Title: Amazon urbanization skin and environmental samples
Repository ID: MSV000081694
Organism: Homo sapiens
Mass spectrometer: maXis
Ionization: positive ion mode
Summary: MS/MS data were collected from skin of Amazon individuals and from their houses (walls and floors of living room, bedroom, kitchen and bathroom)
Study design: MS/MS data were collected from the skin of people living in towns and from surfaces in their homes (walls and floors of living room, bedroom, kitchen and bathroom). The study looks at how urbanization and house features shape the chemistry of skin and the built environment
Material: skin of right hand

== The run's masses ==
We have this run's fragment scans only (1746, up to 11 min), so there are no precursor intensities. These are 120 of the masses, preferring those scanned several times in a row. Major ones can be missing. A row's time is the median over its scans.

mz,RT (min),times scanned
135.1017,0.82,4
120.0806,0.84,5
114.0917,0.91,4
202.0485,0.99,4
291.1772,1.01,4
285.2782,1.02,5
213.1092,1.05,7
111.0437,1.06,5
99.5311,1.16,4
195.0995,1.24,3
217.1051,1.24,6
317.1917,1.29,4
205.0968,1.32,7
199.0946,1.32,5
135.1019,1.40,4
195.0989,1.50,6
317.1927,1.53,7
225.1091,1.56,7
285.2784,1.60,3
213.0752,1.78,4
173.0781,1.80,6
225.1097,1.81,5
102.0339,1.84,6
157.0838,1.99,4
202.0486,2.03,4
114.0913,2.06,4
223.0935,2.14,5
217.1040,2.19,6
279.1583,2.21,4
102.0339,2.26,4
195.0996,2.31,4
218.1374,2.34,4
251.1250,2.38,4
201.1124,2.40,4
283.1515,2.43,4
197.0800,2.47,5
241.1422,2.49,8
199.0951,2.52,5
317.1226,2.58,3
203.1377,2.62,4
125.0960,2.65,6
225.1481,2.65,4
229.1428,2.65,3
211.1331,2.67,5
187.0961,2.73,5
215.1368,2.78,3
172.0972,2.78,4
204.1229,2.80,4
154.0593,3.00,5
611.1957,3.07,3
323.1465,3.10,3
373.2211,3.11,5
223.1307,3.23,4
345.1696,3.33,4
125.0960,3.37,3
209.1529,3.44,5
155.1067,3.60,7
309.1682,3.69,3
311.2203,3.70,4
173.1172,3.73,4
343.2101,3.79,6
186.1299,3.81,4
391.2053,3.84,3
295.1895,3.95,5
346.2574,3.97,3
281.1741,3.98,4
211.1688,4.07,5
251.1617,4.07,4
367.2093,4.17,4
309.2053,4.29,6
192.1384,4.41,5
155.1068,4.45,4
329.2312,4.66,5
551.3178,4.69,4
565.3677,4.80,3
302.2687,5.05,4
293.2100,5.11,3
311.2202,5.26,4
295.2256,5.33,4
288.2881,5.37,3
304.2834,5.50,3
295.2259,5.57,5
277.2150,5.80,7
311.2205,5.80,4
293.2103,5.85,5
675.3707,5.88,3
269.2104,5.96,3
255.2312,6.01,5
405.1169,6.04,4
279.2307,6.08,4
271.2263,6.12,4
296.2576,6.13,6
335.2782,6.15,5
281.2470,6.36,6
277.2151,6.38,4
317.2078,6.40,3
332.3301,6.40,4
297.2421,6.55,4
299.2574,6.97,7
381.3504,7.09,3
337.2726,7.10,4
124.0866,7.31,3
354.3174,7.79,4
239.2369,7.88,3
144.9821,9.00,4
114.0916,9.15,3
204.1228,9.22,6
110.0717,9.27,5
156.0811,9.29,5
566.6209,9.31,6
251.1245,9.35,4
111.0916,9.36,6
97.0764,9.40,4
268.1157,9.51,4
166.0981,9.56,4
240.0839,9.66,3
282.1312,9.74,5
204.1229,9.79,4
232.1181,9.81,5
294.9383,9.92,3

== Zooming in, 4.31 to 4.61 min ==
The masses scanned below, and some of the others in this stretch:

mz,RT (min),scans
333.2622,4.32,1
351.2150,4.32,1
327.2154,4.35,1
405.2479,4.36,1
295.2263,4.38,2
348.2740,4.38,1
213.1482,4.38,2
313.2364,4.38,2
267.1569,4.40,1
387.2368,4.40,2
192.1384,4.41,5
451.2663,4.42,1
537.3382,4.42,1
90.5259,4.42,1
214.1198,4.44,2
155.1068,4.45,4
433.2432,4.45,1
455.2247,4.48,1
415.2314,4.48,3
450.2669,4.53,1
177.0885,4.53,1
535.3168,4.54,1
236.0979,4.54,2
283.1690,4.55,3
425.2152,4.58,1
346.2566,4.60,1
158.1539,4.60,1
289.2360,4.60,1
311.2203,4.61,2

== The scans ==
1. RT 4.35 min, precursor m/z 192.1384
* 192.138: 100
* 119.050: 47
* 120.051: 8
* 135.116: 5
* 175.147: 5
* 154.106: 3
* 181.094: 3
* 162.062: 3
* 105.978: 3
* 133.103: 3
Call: Composition C12H18NO+; not identified further. Class: Benzene and substituted derivatives.
Fragment ions:
  192.138 C12H18NO+ (precursor)
  135.116 C10H15+ (loss of C2H3NO)
  119.050 C8H7O+ (loss of C4H11N)

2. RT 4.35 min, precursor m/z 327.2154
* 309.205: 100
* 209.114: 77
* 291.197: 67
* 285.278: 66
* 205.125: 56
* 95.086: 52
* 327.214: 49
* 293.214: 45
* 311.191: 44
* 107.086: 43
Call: Best ion formula, uncertain: C18H31O5+. A better scan would help confirm this. Some main peaks are unassigned, so the spectrum may be mixed.

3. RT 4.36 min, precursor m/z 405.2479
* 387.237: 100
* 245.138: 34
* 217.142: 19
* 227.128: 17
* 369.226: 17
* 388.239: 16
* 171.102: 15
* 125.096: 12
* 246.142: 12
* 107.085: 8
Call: Best ion formula, uncertain: C20H37O8+.
Fragment ions:
  387.237 C20H35O7+ (loss of H2O)
  369.226 C20H33O6+ (loss of 2 H2O)
  245.138 C12H21O5+
  227.128 C12H19O4+
  217.142 C11H21O4+
  171.102 C9H15O3+
  125.096 C8H13O+
  107.085 C8H11+

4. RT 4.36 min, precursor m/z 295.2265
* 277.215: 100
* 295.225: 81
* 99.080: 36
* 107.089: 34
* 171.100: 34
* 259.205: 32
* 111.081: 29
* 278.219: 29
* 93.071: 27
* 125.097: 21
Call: Composition C18H31O3+; not identified further. A better scan would help confirm this.

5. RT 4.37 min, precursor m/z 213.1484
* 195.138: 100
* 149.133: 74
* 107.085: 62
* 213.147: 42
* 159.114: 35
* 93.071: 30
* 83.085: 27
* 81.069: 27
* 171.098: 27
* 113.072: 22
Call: Composition C12H21O3+; not identified further.

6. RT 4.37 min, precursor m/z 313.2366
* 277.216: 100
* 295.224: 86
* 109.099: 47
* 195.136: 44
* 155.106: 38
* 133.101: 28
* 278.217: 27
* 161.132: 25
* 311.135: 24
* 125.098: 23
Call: Likely formula C18H32O4 ([M+H]+, ion C18H33O4+). Some main peaks are unassigned, so the spectrum may be mixed.

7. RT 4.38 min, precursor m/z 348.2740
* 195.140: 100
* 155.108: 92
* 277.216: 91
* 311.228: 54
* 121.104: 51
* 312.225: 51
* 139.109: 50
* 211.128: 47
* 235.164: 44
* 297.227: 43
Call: Best ion formula, uncertain: C18H38NO5+. Some main peaks are unassigned, so the spectrum may be mixed.

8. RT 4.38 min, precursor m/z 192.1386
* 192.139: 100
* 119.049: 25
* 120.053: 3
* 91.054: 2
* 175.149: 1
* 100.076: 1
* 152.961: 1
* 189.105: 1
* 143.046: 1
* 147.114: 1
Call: Composition C12H18NO+; not identified further. Class: Benzene and substituted derivatives. A better scan would help confirm this.
Fragment ions:
  192.139 C12H18NO+ (precursor)
  119.049 C8H7O+ (loss of C4H11N)
  100.076 C5H10NO+ (loss of C7H8)
  91.054 C7H7+

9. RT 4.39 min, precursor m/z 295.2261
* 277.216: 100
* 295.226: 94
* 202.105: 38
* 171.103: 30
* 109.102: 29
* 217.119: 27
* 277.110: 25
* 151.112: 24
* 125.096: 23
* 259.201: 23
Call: Composition C18H31O3+; not identified further.

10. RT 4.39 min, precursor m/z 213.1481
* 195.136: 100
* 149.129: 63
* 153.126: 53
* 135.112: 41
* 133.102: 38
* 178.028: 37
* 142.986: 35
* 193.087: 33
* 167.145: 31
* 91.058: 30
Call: Composition C12H21O3+; not identified further. Some main peaks are unassigned, so the spectrum may be mixed.

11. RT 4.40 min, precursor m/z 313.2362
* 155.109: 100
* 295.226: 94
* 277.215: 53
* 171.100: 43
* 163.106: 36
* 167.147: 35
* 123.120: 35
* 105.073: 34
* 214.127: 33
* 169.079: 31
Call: Best ion formula, uncertain: C18H33O4+. Some main peaks are unassigned, so the spectrum may be mixed.

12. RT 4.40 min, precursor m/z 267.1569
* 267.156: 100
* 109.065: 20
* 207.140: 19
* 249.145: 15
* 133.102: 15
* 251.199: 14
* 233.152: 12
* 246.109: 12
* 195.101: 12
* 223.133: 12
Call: Best ion formula, uncertain: C13H24NaO4+.

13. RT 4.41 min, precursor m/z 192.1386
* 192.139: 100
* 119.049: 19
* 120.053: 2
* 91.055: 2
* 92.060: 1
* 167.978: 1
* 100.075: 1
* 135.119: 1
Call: Composition C12H18NO+; not identified further. Class: Benzene and substituted derivatives.
Fragment ions:
  192.139 C12H18NO+ (precursor)
  119.049 C8H7O+ (loss of C4H11N)
  91.055 C7H7+

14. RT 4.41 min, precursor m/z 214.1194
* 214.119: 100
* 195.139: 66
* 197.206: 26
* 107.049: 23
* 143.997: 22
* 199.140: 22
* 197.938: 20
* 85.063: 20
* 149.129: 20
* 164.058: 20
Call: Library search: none. No confident formula.

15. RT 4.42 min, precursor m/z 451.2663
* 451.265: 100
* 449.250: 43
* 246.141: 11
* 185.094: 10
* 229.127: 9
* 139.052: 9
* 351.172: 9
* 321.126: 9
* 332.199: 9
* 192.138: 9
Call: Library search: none. No confident formula.

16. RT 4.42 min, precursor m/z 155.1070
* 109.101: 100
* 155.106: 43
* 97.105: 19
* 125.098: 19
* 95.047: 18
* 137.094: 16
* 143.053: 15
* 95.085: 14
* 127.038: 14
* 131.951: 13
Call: Composition C9H15O2+; not identified further. A better scan would help confirm this.

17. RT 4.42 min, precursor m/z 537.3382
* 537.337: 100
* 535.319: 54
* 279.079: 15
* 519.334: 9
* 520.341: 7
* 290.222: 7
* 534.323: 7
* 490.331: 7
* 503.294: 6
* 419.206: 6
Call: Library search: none. No confident formula.

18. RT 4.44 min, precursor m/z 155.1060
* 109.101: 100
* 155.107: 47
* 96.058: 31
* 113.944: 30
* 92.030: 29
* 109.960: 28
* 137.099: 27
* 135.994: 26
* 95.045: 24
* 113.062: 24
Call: Composition C9H15O2+; not identified further.

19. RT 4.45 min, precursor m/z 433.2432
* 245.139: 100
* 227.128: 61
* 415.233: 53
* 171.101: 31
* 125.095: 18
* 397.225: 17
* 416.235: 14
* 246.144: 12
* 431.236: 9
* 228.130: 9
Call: Best ion formula, uncertain: C21H37O9+.
Fragment ions:
  415.233 C21H35O8+ (loss of H2O)
  397.225 C21H33O7+ (loss of 2 H2O)
  245.139 C12H21O5+
  227.128 C12H19O4+
  171.101 C9H15O3+
  125.095 C8H13O+

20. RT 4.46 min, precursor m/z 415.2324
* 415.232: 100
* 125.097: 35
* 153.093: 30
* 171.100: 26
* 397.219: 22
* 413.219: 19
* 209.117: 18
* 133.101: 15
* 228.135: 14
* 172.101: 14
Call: Best ion formula, uncertain: C21H35O8+.

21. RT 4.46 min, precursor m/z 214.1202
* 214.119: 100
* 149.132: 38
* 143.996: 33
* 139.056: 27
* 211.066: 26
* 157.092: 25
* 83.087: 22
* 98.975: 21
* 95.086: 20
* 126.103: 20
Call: Composition C12H17NNaO+; not identified further. This ion alone may not settle the call. Some main peaks are unassigned, so the spectrum may be mixed.

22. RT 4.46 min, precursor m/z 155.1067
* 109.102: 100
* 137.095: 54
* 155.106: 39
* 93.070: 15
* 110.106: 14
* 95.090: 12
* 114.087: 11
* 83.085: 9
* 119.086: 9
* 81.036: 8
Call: Composition C9H15O2+; not identified further.
Fragment ions:
  155.106 C9H15O2+ (precursor)
  137.095 C9H13O+ (loss of H2O)
  119.086 C9H11+ (loss of 2 H2O)
  109.102 C8H13+ (loss of CH2O2)
  93.070 C7H9+ (loss of C2H6O2)
  83.085 C6H11+ (loss of C3H4O2)

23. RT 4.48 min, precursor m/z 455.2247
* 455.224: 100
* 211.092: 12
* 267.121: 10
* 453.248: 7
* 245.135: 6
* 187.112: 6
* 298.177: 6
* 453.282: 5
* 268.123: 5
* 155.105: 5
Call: Composition C21H36NaO9+; not identified further. This ion alone may not settle the call.

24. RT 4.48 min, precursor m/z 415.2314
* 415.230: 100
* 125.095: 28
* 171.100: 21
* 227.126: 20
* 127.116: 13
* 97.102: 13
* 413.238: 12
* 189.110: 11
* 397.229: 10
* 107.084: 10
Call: Best ion formula, uncertain: C21H35O8+. This ion alone may not settle the call.

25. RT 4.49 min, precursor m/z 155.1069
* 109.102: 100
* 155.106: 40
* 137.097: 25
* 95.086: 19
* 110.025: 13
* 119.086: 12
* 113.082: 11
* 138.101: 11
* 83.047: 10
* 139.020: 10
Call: Best ion formula, uncertain: C9H15O2+. A better scan would help confirm this.
Chance of each structure for C9H14O2 [M+H]+:
  0.23 5-pentyl-3H-furan-2-one, CCCCCC1=CCC(=O)O1
  0.77 other
Fragment ions:
  155.106 C9H15O2+ (precursor)
  137.097 C9H13O+ (loss of H2O)
  119.086 C9H11+ (loss of 2 H2O)
  109.102 C8H13+ (loss of CH2O2)
  95.086 C7H11+ (loss of C2H4O2)

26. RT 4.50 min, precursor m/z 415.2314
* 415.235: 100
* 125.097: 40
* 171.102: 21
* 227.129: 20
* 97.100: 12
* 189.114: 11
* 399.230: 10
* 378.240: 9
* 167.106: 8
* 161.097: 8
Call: Best ion formula, uncertain: C21H35O8+. This ion alone may not settle the call.

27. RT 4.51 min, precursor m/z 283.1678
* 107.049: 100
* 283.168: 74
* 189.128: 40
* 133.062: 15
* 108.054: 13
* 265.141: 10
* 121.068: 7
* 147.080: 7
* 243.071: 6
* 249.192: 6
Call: Best ion formula, uncertain: C19H23O2+.
Fragment ions:
  283.168 C19H23O2+ (precursor)
  189.128 C13H17O+ (loss of C6H6O)
  147.080 C10H11O+
  107.049 C7H7O+

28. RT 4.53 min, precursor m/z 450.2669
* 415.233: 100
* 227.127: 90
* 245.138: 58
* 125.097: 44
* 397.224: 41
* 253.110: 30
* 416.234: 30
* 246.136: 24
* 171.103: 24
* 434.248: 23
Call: Best ion formula, uncertain: C21H40NO9+.
Fragment ions:
  415.233 C21H35O8+ (loss of H2O + NH3)
  397.224 C21H33O7+ (loss of 2 H2O + NH3)
  245.138 C12H21O5+
  227.127 C12H19O4+
  171.103 C9H15O3+
  125.097 C8H13O+

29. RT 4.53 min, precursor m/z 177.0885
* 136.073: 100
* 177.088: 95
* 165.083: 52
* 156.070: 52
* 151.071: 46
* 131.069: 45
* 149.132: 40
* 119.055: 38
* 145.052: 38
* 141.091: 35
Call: Composition C9H14NaO2+; not identified further. This ion alone may not settle the call. Some main peaks are unassigned, so the spectrum may be mixed.

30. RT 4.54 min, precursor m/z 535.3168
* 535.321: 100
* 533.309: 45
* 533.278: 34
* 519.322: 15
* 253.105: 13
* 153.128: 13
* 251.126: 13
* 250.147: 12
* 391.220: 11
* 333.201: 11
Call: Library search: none. No confident formula. Small ions: 153.128 C10H17O+.

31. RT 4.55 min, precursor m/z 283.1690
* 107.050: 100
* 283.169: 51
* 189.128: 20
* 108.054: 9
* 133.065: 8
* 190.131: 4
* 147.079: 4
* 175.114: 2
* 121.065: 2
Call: Composition C19H23O2+; not identified further.
Chance of each structure for C19H24O3 [M+H-H2O]+:
  0.10 Centrolobol, Oc1ccc(CCCCC(O)CCc2ccc(O)cc2)cc1
  0.90 other
Fragment ions:
  283.169 C19H23O2+ (precursor)
  189.128 C13H17O+ (loss of C6H6O)
  133.065 C9H9O+
  107.050 C7H7O+

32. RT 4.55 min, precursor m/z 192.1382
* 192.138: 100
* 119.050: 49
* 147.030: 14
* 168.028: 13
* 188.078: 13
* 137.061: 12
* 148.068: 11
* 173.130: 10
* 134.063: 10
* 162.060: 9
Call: Likely formula C12H17NO ([M+H]+, ion C12H18NO+).

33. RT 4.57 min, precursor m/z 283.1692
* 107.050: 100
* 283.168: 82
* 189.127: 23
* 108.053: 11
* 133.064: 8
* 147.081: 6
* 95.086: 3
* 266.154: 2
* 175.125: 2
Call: Composition C19H23O2+; not identified further.
Chance of each structure for C19H24O3 [M+H-H2O]+:
  0.10 Centrolobol, Oc1ccc(CCCCC(O)CCc2ccc(O)cc2)cc1
  0.90 other
Fragment ions:
  283.168 C19H23O2+ (precursor)
  189.127 C13H17O+ (loss of C6H6O)
  147.081 C10H11O+
  133.064 C9H9O+
  107.050 C7H7O+

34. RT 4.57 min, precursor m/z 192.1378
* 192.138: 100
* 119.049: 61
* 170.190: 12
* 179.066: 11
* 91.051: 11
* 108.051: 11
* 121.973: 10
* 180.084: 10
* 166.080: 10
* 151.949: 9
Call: Best ion formula, uncertain: C12H18NO+.

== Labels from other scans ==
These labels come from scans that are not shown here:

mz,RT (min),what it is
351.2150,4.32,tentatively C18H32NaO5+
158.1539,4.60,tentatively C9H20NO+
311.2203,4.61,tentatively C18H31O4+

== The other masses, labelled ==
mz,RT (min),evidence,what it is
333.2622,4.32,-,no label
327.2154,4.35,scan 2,tentatively C18H31O5+ (the spectrum may be mixed)
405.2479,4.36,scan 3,tentatively C20H37O8+
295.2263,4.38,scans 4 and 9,probably C18H31O3+
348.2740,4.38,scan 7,tentatively C18H38NO5+ (the spectrum may be mixed)
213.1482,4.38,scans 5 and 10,probably C12H21O3+
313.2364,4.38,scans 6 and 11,probably C18H32O4 [M+H]+ (the spectrum may be mixed)
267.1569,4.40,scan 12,tentatively C13H24NaO4+
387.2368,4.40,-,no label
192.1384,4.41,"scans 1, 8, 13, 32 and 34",probably C12H17NO [M+H]+
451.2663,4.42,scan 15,no label
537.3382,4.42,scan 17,no label
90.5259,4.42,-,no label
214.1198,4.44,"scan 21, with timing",probably [M+Na]+ of the molecule that gives 192.1384 (C12H17NO)
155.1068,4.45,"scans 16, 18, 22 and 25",probably C9H15O2+
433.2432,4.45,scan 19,tentatively C21H37O9+
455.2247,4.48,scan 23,probably C21H36NaO9+
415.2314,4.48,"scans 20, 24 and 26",tentatively C21H35O8+
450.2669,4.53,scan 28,tentatively C21H40NO9+
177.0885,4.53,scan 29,probably C9H14NaO2+ (the spectrum may be mixed)
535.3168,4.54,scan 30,no label
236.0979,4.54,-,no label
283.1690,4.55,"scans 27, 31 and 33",tentatively C19H23O2+
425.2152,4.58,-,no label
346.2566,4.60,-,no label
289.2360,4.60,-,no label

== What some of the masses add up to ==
- At 4.41 min, 2 masses probably come from one molecule, C12H17NO: 192.1384 [M+H]+ and 214.1198 [M+Na]+.